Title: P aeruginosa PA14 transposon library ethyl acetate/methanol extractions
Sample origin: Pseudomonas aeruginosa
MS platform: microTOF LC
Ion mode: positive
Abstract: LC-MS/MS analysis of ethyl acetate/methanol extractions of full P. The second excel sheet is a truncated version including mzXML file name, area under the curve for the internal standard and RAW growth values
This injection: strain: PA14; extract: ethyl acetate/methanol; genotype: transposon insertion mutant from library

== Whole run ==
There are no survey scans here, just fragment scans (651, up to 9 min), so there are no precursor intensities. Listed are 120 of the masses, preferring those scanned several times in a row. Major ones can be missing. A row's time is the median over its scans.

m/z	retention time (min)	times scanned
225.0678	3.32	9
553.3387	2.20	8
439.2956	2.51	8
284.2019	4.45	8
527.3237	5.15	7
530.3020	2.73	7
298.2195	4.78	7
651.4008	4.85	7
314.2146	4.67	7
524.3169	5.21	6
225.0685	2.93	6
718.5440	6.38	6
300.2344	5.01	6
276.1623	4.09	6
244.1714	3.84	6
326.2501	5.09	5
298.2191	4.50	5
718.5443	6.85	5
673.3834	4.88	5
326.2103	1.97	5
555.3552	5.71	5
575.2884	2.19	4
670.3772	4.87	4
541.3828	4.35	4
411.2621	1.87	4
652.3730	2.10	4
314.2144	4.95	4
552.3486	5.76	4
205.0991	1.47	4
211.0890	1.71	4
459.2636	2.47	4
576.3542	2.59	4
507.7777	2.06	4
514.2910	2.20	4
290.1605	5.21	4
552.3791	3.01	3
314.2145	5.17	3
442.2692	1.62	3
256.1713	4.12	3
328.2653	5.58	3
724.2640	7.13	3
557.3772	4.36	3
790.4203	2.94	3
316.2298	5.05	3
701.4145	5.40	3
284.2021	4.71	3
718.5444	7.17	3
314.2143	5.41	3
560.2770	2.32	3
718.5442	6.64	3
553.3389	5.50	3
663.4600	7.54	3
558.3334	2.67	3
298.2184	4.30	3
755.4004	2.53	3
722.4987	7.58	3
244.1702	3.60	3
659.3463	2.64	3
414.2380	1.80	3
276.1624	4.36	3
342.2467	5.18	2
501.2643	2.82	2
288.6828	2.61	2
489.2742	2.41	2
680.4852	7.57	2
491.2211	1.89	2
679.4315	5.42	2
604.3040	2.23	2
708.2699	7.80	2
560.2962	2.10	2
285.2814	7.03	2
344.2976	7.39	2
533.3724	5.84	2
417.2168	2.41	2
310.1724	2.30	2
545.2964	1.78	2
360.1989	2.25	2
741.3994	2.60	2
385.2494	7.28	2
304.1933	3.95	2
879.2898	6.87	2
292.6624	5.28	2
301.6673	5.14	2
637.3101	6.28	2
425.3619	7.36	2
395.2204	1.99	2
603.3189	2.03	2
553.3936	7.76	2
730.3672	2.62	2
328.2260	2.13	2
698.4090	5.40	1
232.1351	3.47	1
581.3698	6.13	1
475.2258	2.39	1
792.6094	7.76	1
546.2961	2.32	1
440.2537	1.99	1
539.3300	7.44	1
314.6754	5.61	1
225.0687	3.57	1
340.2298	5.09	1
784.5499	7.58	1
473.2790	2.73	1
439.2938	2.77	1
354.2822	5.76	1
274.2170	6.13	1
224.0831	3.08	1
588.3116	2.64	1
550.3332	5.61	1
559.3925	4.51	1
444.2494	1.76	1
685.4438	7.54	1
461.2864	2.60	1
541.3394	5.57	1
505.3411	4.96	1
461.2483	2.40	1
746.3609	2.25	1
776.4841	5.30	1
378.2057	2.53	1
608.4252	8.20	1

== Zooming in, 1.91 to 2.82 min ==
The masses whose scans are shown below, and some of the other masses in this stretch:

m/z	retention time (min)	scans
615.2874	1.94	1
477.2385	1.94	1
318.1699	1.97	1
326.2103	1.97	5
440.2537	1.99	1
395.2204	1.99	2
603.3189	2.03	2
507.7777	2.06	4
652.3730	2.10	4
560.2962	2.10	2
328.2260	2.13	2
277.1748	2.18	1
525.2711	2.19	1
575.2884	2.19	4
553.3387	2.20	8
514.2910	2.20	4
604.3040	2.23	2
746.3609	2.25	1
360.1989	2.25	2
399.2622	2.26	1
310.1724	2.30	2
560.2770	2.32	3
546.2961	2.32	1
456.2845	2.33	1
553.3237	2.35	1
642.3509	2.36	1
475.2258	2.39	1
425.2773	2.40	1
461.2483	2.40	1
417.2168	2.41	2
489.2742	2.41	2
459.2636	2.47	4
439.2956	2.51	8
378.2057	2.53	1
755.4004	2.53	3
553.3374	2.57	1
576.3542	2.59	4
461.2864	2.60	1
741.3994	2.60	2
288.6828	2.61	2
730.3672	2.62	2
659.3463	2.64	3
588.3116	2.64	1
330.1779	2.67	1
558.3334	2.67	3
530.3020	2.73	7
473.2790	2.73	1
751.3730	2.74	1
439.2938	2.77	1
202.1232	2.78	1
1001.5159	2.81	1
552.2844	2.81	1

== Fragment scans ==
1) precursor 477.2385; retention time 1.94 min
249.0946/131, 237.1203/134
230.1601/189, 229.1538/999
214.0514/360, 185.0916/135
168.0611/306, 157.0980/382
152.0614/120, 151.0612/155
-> C20H37N4O7S+; most likely C20H36N4O7S as [M+H]+. No structure assigned. A better scan would help confirm this.
Assigned peaks: 237.1203: C7H17N4O5+ | 229.1538: C11H21N2O3+ | 185.0916: C8H13N2O3+ | 168.0611: C3H10N3O5+ | 157.0980: C7H13N2O2+
Chance of each structure for C20H36N4O7S [M+H]+: CCC(C)C(NC(=O)C1CCCN1C(=O)C(CCS(C)=O)NC(=O)C(N)C(C)O)C(=O)O (in silico), p=7% | CC(C)CC(NC(=O)C1CCCN1C(=O)C(CCS(C)=O)NC(=O)C(N)C(C)O)C(=O)O (in silico), p=3% | something else, p=90%

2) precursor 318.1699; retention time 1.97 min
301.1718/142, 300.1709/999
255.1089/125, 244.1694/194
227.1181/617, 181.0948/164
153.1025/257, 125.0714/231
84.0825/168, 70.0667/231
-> Tentative composition C18H24NO4+. A better scan would help confirm this. Some main peaks are unassigned, so the spectrum may be mixed.

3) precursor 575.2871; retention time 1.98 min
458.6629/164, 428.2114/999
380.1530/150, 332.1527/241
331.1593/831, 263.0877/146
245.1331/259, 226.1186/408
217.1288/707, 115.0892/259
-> Tentative composition C27H39N6O8+. A better scan would help confirm this.
Assigned peaks: 226.1186: C10H16N3O3+ | 217.1288: C8H17N4O3+
Chance of each structure for C27H38N6O8 [M+H]+: NC(=O)CCC(NC(=O)C1CCCN1C(=O)C1CCCN1C(=O)C(N)Cc1ccccc1)C(=O)NC(CO)C(=O)O, p=25% | something else, p=75%

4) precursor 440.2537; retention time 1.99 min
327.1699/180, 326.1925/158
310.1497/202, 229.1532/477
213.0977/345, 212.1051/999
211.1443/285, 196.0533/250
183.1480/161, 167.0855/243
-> C20H34N5O6+; most likely C20H33N5O6 as [M+H]+. No structure assigned. A better scan would help confirm this.
Assigned peaks: 326.1925: C17H28NO5+ | 310.1497: C13H20N5O4+ | 229.1532: C11H21N2O3+ | 213.0977: C8H13N4O3+ | 211.1443: C11H19N2O2+ | 183.1480: C10H19N2O+ | 167.0855: C13H11+
Chance of each structure for C20H33N5O6 [M+H]+: CCC(C)C(N)C(=O)N1CCCC1C(=O)NC(CC(N)=O)C(=O)N1CCCC1C(=O)O (in silico), p=5% | CC(C)CC(N)C(=O)N1CCCC1C(=O)NC(CC(N)=O)C(=O)N1CCCC1C(=O)O (in silico), p=5% | something else, p=90%

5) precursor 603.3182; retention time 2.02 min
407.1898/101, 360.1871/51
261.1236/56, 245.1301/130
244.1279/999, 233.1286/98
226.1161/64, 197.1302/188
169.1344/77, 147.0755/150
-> Tentative composition C29H43N6O8+. A better scan would help confirm this.
Assigned peaks: 360.1871: C14H26N5O6+ | 261.1236: C14H17N2O3+ | 233.1286: C13H17N2O2+ | 169.1344: C9H17N2O+ | 147.0755: C5H11N2O3+
Chance of each structure for C29H42N6O8 [M+H]+: CC(C)C(N)C(=O)N1CCCC1C(=O)NC(Cc1ccc(O)cc1)C(=O)N1CCCC1C(=O)NC(CCC(N)=O)C(=O)O, p=23% | something else, p=77%

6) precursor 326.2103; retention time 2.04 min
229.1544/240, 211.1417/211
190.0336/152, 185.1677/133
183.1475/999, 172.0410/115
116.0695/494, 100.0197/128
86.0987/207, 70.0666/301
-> Tentative composition C16H28N3O4+. A better scan would help confirm this.
Assigned peaks: 229.1544: C11H21N2O3+ (loss of C5H7NO) | 211.1417: C11H19N2O2+ | 183.1475: C10H19N2O+ | 172.0410: C10H6NO2+ | 116.0695: C5H10NO2+ | 70.0666: C4H8N+
Chance of each structure for C16H27N3O4 [M+H]+: Ile-Pro-Pro, CCC(C)C(N)C(=O)N1CCCC1C(=O)N1CCCC1C(=O)O, p=13% | Leu-Pro-Pro, CC(C)CC(N)C(=O)N1CCCC1C(=O)N1CCCC1C(=O)O, p=12% | Pro-Ile-Pro, CCC(C)C(NC(=O)C1CCCN1)C(=O)N1CCCC1C(=O)O, p=5% | Pro-Leu-Pro, CC(C)CC(NC(=O)C1CCCN1)C(=O)N1CCCC1C(=O)O, p=3% | something else, p=67%

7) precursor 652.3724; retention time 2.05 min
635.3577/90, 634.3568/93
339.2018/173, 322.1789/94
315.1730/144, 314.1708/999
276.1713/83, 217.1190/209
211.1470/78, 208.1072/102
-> C30H50N7O9+; most likely C30H49N7O9 as [M+H]+. No structure assigned.
Assigned peaks: 634.3568: C30H48N7O8+ (loss of H2O) | 211.1470: C16H19+ | 208.1072: C10H14N3O2+
Chance of each structure for C30H49N7O9 [M+H]+: CC(C)CC(NC(=O)C1CCCN1C(=O)C(N)CCC(N)=O)C(=O)N1CCCC1C(=O)N1CCCC1C(=O)NC(C(=O)O)C(C)O (in silico), p=13% | something else, p=87%

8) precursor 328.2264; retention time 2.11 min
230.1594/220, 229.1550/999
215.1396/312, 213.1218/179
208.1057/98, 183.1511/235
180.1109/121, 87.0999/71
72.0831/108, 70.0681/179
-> Tentatively Ile-Pro-Val, CCC(C)C(N)C(=O)N1CCCC1C(=O)NC(C(=O)O)C(C)C or a related isomer (C16H29N3O4, [M+H]+).
Assigned peaks: 229.1550: C11H21N2O3+ (loss of C5H9NO) | 215.1396: C10H19N2O3+ | 213.1218: C10H17N2O3+ | 183.1511: C10H19N2O+

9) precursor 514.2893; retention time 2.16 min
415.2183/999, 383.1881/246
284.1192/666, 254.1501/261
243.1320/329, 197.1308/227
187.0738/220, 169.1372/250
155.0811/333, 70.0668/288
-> C23H40N5O8+; most likely C23H39N5O8 as [M+H]+. No structure assigned. A better scan would help confirm this.
Assigned peaks: 415.2183: C18H31N4O7+ (loss of C5H9NO) | 383.1881: C17H27N4O6+ | 284.1192: C7H18N5O7+ | 254.1501: C12H20N3O3+ | 197.1308: C15H17+ | 155.0811: C7H11N2O2+ | 70.0668: C4H8N+

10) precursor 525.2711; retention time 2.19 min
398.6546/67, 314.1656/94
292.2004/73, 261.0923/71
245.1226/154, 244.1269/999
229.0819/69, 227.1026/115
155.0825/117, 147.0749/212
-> C23H37N6O8+; most likely C23H36N6O8 as [M+H]+. No structure assigned. Likely class: Polypeptides. A better scan would help confirm this.
Assigned peaks: 155.0825: C7H11N2O2+

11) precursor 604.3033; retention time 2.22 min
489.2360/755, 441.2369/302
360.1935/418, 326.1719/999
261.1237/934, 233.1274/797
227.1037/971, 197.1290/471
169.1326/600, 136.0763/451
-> Likely beta-casochemotide-1, CC(C)C(NC(=O)C1CCCN1C(=O)C(N)Cc1ccc(O)cc1)C(=O)NC(CCC(=O)O)C(=O)N1CCCC1C(=O)O or a close isomer (C29H41N5O9, [M+H]+). Likely class: Polypeptides.
Assigned peaks: 489.2360: C24H33N4O7+ | 261.1237: C14H17N2O3+ | 233.1274: C13H17N2O2+ | 227.1037: C10H15N2O4+ | 197.1290: C10H17N2O2+ | 169.1326: C9H17N2O+ | 136.0763: C8H10NO+

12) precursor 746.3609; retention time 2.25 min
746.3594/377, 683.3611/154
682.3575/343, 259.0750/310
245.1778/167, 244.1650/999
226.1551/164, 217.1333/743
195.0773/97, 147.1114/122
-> C35H52N7O9S+; most likely C35H51N7O9S as [M+H]+. No structure assigned. Likely class: Polypeptides.
Assigned peaks: 746.3594: C35H52N7O9S+ precursor | 244.1650: C11H22N3O3+ | 226.1551: C11H20N3O2+ | 217.1333: C13H17N2O+ | 195.0773: C9H11N2O3+
Chance of each structure for C35H51N7O9S [M+H]+: CS(=O)CCC(NC(=O)C1CCC(=O)N1)C(=O)N1CCCC1C(=O)NC(Cc1ccccc1)C(=O)N1CCCC1C(=O)NC(CCCCN)C(=O)O (in silico), p=22% | something else, p=78%

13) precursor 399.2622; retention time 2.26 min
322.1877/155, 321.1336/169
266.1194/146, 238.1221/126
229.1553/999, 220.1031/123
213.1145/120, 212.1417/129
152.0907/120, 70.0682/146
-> C19H35N4O5+; most likely C19H34N4O5 as [M+H]+. No structure assigned. A better scan would help confirm this.
Assigned peaks: 238.1221: C16H16NO+ | 229.1553: C11H21N2O3+ | 152.0907: C5H14NO4+
Chance of each structure for C19H34N4O5 [M+H]+: CCC(C)C(NC(=O)C1CCCN1C(=O)C(NC(=O)C(C)N)C(C)C)C(=O)O, p=11% | CCC(C)C(NC(=O)C1CCCN1C(=O)C(NC(=O)CN)C(C)CC)C(=O)O (in silico), p=3% | something else, p=86%

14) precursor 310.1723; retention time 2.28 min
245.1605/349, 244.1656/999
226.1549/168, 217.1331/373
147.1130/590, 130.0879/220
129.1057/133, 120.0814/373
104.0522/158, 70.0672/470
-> Tentative composition C19H21FN3+. A better scan would help confirm this. Some main peaks are unassigned, so the spectrum may be mixed.

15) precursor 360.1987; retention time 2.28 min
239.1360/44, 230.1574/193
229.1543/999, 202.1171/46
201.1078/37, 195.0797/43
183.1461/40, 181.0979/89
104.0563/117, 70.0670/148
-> Tentative composition C16H30N3O4S+. A better scan would help confirm this.
Assigned peaks: 229.1543: C11H21N2O3+ | 202.1171: C8H16N3O3+ | 181.0979: C9H13N2O2+ | 70.0670: C4H8N+
Chance of each structure for C16H29N3O4S [M+H]+: Met-Pro-Ile, CCC(C)C(NC(=O)C1CCCN1C(=O)C(N)CCSC)C(=O)O, p=21% | Met-Pro-Leu, CSCCC(N)C(=O)N1CCCC1C(=O)NC(CC(C)C)C(=O)O, p=4% | something else, p=75%

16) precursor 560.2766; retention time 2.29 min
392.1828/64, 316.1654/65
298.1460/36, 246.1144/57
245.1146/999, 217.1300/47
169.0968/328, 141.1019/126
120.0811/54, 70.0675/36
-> Likely CC(N)C(=O)N1CCCC1C(=O)NC(Cc1ccccc1)C(=O)N1CCCC1C(=O)NC(CCC(=O)O)C(=O)O or a close isomer (C27H37N5O8, [M+H]+). Likely class: Polypeptides.
Assigned peaks: 316.1654: C17H22N3O3+ | 246.1144: C14H16NO3+ | 217.1300: C8H17N4O3+ | 169.0968: C8H13N2O2+ | 141.1019: C7H13N2O+ | 120.0811: C8H10N+

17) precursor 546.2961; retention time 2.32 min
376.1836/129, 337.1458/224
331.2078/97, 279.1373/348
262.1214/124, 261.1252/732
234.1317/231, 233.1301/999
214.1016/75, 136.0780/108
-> Tentatively CC(N)C(=O)NC(C(=O)N1CCCC1C(=O)NC(Cc1ccc(O)cc1)C(=O)N1CCCC1C(=O)O)C(C)C or a related isomer (C27H39N5O7, [M+H]+). Likely class: Polypeptides. A better scan would help confirm this.
Assigned peaks: 279.1373: C19H19O2+ | 214.1016: C5H16N3O6+

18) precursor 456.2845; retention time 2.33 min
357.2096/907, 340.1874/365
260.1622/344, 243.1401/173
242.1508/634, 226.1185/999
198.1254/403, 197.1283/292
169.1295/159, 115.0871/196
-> Tentative composition C21H38N5O6+. A better scan would help confirm this.
Assigned peaks: 357.2096: C16H29N4O5+ (loss of C5H9NO) | 340.1874: C16H26N3O5+ | 243.1401: C16H19O2+ | 242.1508: C11H20N3O3+ | 226.1185: C10H16N3O3+ | 197.1283: C10H17N2O2+ | 115.0871: C5H11N2O+
Chance of each structure for C21H37N5O6 [M+H]+: CC(C)CC(NC(=O)C(CCC(N)=O)NC(=O)C1CCCN1C(=O)C(N)C(C)C)C(=O)O (in silico), p=9% | CCC(C)C(NC(=O)C(CCC(N)=O)NC(=O)C1CCCN1C(=O)C(N)C(C)C)C(=O)O (in silico), p=3% | something else, p=88%

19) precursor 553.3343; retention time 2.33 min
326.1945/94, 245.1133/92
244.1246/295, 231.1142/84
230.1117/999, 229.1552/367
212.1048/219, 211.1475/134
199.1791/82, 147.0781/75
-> C26H45N6O7+; most likely C26H44N6O7 as [M+H]+. No structure assigned. A better scan would help confirm this.
Assigned peaks: 244.1246: C5H18N5O6+ | 229.1552: C11H21N2O3+ | 211.1475: C16H19+ | 147.0781: C5H11N2O3+

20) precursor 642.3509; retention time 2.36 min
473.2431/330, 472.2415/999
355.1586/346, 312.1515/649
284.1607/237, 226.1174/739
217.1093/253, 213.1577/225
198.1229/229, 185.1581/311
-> Tentative composition C28H48N7O10+. A better scan would help confirm this.
Assigned peaks: 226.1174: C10H16N3O3+ | 198.1229: C9H16N3O2+

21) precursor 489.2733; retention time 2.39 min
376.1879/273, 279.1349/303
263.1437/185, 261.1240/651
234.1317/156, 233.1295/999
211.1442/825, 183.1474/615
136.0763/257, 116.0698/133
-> Tentative composition C25H37N4O6+. A better scan would help confirm this.
Assigned peaks: 263.1437: C19H19O+ | 261.1240: C14H17N2O3+ | 233.1295: C13H17N2O2+ | 211.1442: C11H19N2O2+ | 183.1474: C10H19N2O+ | 136.0763: C8H10NO+ | 116.0698: C5H10NO2+
Chance of each structure for C25H36N4O6 [M+H]+: CC(C)CC(N)C(=O)N1CCCC1C(=O)NC(Cc1ccc(O)cc1)C(=O)N1CCCC1C(=O)O, p=21% | CCC(C)C(N)C(=O)N1CCCC1C(=O)NC(Cc1ccc(O)cc1)C(=O)N1CCCC1C(=O)O (in silico), p=3% | something else, p=76%

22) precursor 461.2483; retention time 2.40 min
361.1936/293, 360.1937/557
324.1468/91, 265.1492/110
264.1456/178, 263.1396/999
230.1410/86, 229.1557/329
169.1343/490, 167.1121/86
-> Tentative composition C20H37N4O6S+. A better scan would help confirm this.
Assigned peaks: 361.1936: C15H29N4O4S+ | 229.1557: C11H21N2O3+ | 169.1343: C9H17N2O+ | 167.1121: C4H15N4O3+
Chance of each structure for C20H36N4O6S [M+H]+: CCC(C)C(NC(=O)C1CCCN1C(=O)C(CCSC)NC(=O)C(N)C(C)O)C(=O)O (in silico), p=7% | CSCCC(NC(=O)C(N)C(C)O)C(=O)N1CCCC1C(=O)NC(CC(C)C)C(=O)O (in silico), p=3% | something else, p=90%

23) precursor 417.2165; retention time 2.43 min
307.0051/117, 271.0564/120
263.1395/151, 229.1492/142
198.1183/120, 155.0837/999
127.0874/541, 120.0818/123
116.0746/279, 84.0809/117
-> C21H29N4O5+; most likely C21H28N4O5 as [M+H]+. No structure assigned. A better scan would help confirm this.
Assigned peaks: 263.1395: C14H19N2O3+ | 155.0837: C12H11+ | 127.0874: C6H11N2O+ | 120.0818: C8H10N+ | 84.0809: C5H10N+
Chance of each structure for C21H28N4O5 [M+H]+: NCC(=O)N1CCCC1C(=O)NC(Cc1ccccc1)C(=O)N1CCCC1C(=O)O (in silico), p=12% | something else, p=88%

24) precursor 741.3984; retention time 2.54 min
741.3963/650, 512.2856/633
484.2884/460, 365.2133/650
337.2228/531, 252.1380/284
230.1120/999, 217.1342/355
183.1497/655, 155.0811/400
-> Tentative composition C36H53N8O9+. A better scan would help confirm this.
Assigned peaks: 741.3963: C36H53N8O9+ precursor | 252.1380: C17H18NO+ | 217.1342: C13H17N2O+ | 183.1497: C10H19N2O+ | 155.0811: C7H11N2O2+
Chance of each structure for C36H52N8O9 [M+H]+: CCC(C)C(NC(=O)C1CCCN1C(=O)CNC(=O)C1CCCN1C(=O)C(N)Cc1ccccc1)C(=O)N1CCCC1C(=O)NC(CC(N)=O)C(=O)O, p=36% | something else, p=64%

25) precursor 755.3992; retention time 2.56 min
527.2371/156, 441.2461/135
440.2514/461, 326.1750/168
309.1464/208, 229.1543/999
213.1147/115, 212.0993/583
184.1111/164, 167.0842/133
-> C33H55N8O12+; most likely C33H54N8O12 as [M+H]+. No structure assigned. A better scan would help confirm this.
Assigned peaks: 184.1111: C13H14N+ | 167.0842: C13H11+

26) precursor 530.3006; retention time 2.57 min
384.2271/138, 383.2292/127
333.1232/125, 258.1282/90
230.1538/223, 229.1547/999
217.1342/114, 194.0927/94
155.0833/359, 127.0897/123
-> Tentatively CCC(C)C(NC(=O)C1CCCN1C(=O)CNC(=O)C1CCCN1C(=O)C(N)Cc1ccccc1)C(=O)O or a related isomer (C27H39N5O6, [M+H]+). A better scan would help confirm this.
Assigned peaks: 333.1232: C15H17N4O5+ | 258.1282: C19H16N+ | 230.1538: C15H20NO+ | 229.1547: C11H21N2O3+ | 217.1342: C13H17N2O+ | 194.0927: C9H12N3O2+ | 155.0833: C7H11N2O2+
Chance of each structure for C27H39N5O6 [M+H]+: CCC(C)C(NC(=O)C1CCCN1C(=O)CNC(=O)C1CCCN1C(=O)C(N)Cc1ccccc1)C(=O)O, p=33% | CC(C)CC(NC(=O)C1CCCN1C(=O)CNC(=O)C1CCCN1C(=O)C(N)Cc1ccccc1)C(=O)O (in silico), p=7% | CCC(C)C(NC(=O)C1CCCN1C(=O)C(Cc1ccccc1)NC(=O)C1CCCN1C(=O)CN)C(=O)O, p=3% | something else, p=57%

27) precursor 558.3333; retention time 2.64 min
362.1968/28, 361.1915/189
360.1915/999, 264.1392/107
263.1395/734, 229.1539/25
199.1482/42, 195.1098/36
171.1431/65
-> C29H44N5O6+; most likely C29H43N5O6 as [M+H]+. No structure assigned. A better scan would help confirm this.
Assigned peaks: 264.1392: C18H18NO+ | 263.1395: C14H19N2O3+ | 199.1482: C15H19+

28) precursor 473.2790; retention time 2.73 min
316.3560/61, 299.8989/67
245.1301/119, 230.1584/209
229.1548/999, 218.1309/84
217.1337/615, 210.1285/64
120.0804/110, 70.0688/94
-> C25H37N4O5+; most likely C25H36N4O5 as [M+H]+. No structure assigned. A better scan would help confirm this.
Assigned peaks: 229.1548: C11H21N2O3+ | 217.1337: C13H17N2O+ | 210.1285: C15H16N+ | 120.0804: C8H10N+
Chance of each structure for C25H36N4O5 [M+H]+: CCC(C)C(NC(=O)C1CCCN1C(=O)C(Cc1ccccc1)NC(=O)C1CCCN1)C(=O)O (in silico), p=15% | CC(C)CC(NC(=O)C1CCCN1C(=O)C(Cc1ccccc1)NC(=O)C1CCCN1)C(=O)O (in silico), p=3% | something else, p=82%

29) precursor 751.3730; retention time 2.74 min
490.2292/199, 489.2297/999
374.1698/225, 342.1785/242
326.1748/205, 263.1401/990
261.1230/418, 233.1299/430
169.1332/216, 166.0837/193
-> Tentatively CC(C)C(NC(=O)C1CCCN1C(=O)C(N)Cc1ccc(O)cc1)C(=O)NC(CCC(=O)O)C(=O)N1CCCC1C(=O)NC(Cc1ccccc1)C(=O)O or a related isomer (C38H50N6O10, [M+H]+). A better scan would help confirm this.
Assigned peaks: 261.1230: C14H17N2O3+ | 169.1332: C9H17N2O+

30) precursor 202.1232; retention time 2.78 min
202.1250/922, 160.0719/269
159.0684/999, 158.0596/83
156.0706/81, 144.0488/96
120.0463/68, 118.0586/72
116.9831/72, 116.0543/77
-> Tentatively 2-butyl-1H-quinolin-4-one, CCCCc1cc(=O)c2ccccc2[nH]1 (C13H15NO, [M+H]+). A better scan would help confirm this.
Assigned peaks: 158.0596: C10H8NO+ (loss of C3H8)
Chance of each structure for C13H15NO [M+H]+: 2-butyl-1H-quinolin-4-one, CCCCc1cc(=O)c2ccccc2[nH]1, p=51% | 2-(2-methylpropyl)-1H-quinolin-4-one, CC(C)Cc1cc(=O)c2ccccc2[nH]1, p=5% | 3-butyl-1H-quinolin-4-one, CCCCc1c[nH]c2ccccc2c1=O, p=3% | something else, p=41%

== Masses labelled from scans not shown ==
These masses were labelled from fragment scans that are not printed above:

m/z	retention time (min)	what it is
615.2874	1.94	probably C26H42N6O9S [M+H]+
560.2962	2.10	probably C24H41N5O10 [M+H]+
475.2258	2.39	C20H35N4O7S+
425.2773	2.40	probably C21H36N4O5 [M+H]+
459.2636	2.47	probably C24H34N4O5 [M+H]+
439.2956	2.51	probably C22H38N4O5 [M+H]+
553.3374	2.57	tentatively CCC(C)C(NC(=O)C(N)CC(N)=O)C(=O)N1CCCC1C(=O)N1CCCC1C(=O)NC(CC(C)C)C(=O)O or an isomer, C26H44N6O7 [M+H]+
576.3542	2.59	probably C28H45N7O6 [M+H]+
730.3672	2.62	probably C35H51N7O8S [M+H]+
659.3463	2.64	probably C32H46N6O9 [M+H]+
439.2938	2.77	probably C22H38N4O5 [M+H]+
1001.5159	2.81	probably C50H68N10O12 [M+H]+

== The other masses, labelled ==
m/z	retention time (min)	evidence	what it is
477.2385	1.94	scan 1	probably C20H36N4O7S [M+H]+
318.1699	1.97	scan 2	tentatively C18H24NO4+ (the spectrum may be mixed)
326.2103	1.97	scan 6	tentatively C16H28N3O4+
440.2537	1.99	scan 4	probably C20H33N5O6 [M+H]+
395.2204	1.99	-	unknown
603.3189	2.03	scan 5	tentatively C29H43N6O8+
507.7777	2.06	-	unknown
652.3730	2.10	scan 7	probably C30H49N7O9 [M+H]+
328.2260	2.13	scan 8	tentatively Ile-Pro-Val or an isomer, C16H29N3O4 [M+H]+
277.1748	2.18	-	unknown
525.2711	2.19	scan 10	probably C23H36N6O8 [M+H]+
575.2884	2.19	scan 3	tentatively C27H39N6O8+
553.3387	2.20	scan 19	probably C26H44N6O7 [M+H]+
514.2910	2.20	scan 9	probably C23H39N5O8 [M+H]+
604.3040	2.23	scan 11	likely beta-casochemotide-1 or an isomer, C29H41N5O9 [M+H]+
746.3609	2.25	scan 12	probably C35H51N7O9S [M+H]+
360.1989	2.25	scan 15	tentatively C16H30N3O4S+
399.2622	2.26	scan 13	probably C19H34N4O5 [M+H]+
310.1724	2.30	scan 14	tentatively C19H21FN3+ (the spectrum may be mixed)
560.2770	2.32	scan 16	likely CC(N)C(=O)N1CCCC1C(=O)NC(Cc1ccccc1)C(=O)N1CCCC1C(=O)NC(CCC(=O)O)C(=O)O or an isomer, C27H37N5O8 [M+H]+
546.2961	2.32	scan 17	tentatively CC(N)C(=O)NC(C(=O)N1CCCC1C(=O)NC(Cc1ccc(O)cc1)C(=O)N1CCCC1C(=O)O)C(C)C or an isomer, C27H39N5O7 [M+H]+
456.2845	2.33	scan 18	tentatively C21H38N5O6+
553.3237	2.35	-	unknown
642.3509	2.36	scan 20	tentatively C28H48N7O10+
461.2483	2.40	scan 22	tentatively C20H37N4O6S+
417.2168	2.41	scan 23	probably C21H28N4O5 [M+H]+
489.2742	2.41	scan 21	tentatively C25H37N4O6+
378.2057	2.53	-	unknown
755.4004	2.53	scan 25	probably C33H54N8O12 [M+H]+
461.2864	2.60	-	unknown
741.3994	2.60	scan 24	tentatively C36H53N8O9+
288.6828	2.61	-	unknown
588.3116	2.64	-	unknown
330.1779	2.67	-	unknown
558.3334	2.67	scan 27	probably C29H43N5O6 [M+H]+
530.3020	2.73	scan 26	tentatively CCC(C)C(NC(=O)C1CCCN1C(=O)CNC(=O)C1CCCN1C(=O)C(N)Cc1ccccc1)C(=O)O or an isomer, C27H39N5O6 [M+H]+
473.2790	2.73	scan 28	probably C25H36N4O5 [M+H]+
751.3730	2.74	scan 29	tentatively CC(C)C(NC(=O)C1CCCN1C(=O)C(N)Cc1ccc(O)cc1)C(=O)NC(CCC(=O)O)C(=O)N1CCCC1C(=O)NC(Cc1ccccc1)C(=O)O or an isomer, C38H50N6O10 [M+H]+
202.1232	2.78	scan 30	tentatively 2-butyl-1H-quinolin-4-one, C13H15NO [M+H]+
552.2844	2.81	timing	probably [M+Na]+ of the molecule that gives 530.3020 (C27H39N5O6)

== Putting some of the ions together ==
- At 2.73 min, 2 masses probably come from one molecule, tentatively CCC(C)C(NC(=O)C1CCCN1C(=O)CNC(=O)C1CCCN1C(=O)C(N)Cc1ccccc1)C(=O)O or an isomer (C27H39N5O6): 530.3020 [M+H]+ and 552.2844 [M+Na]+.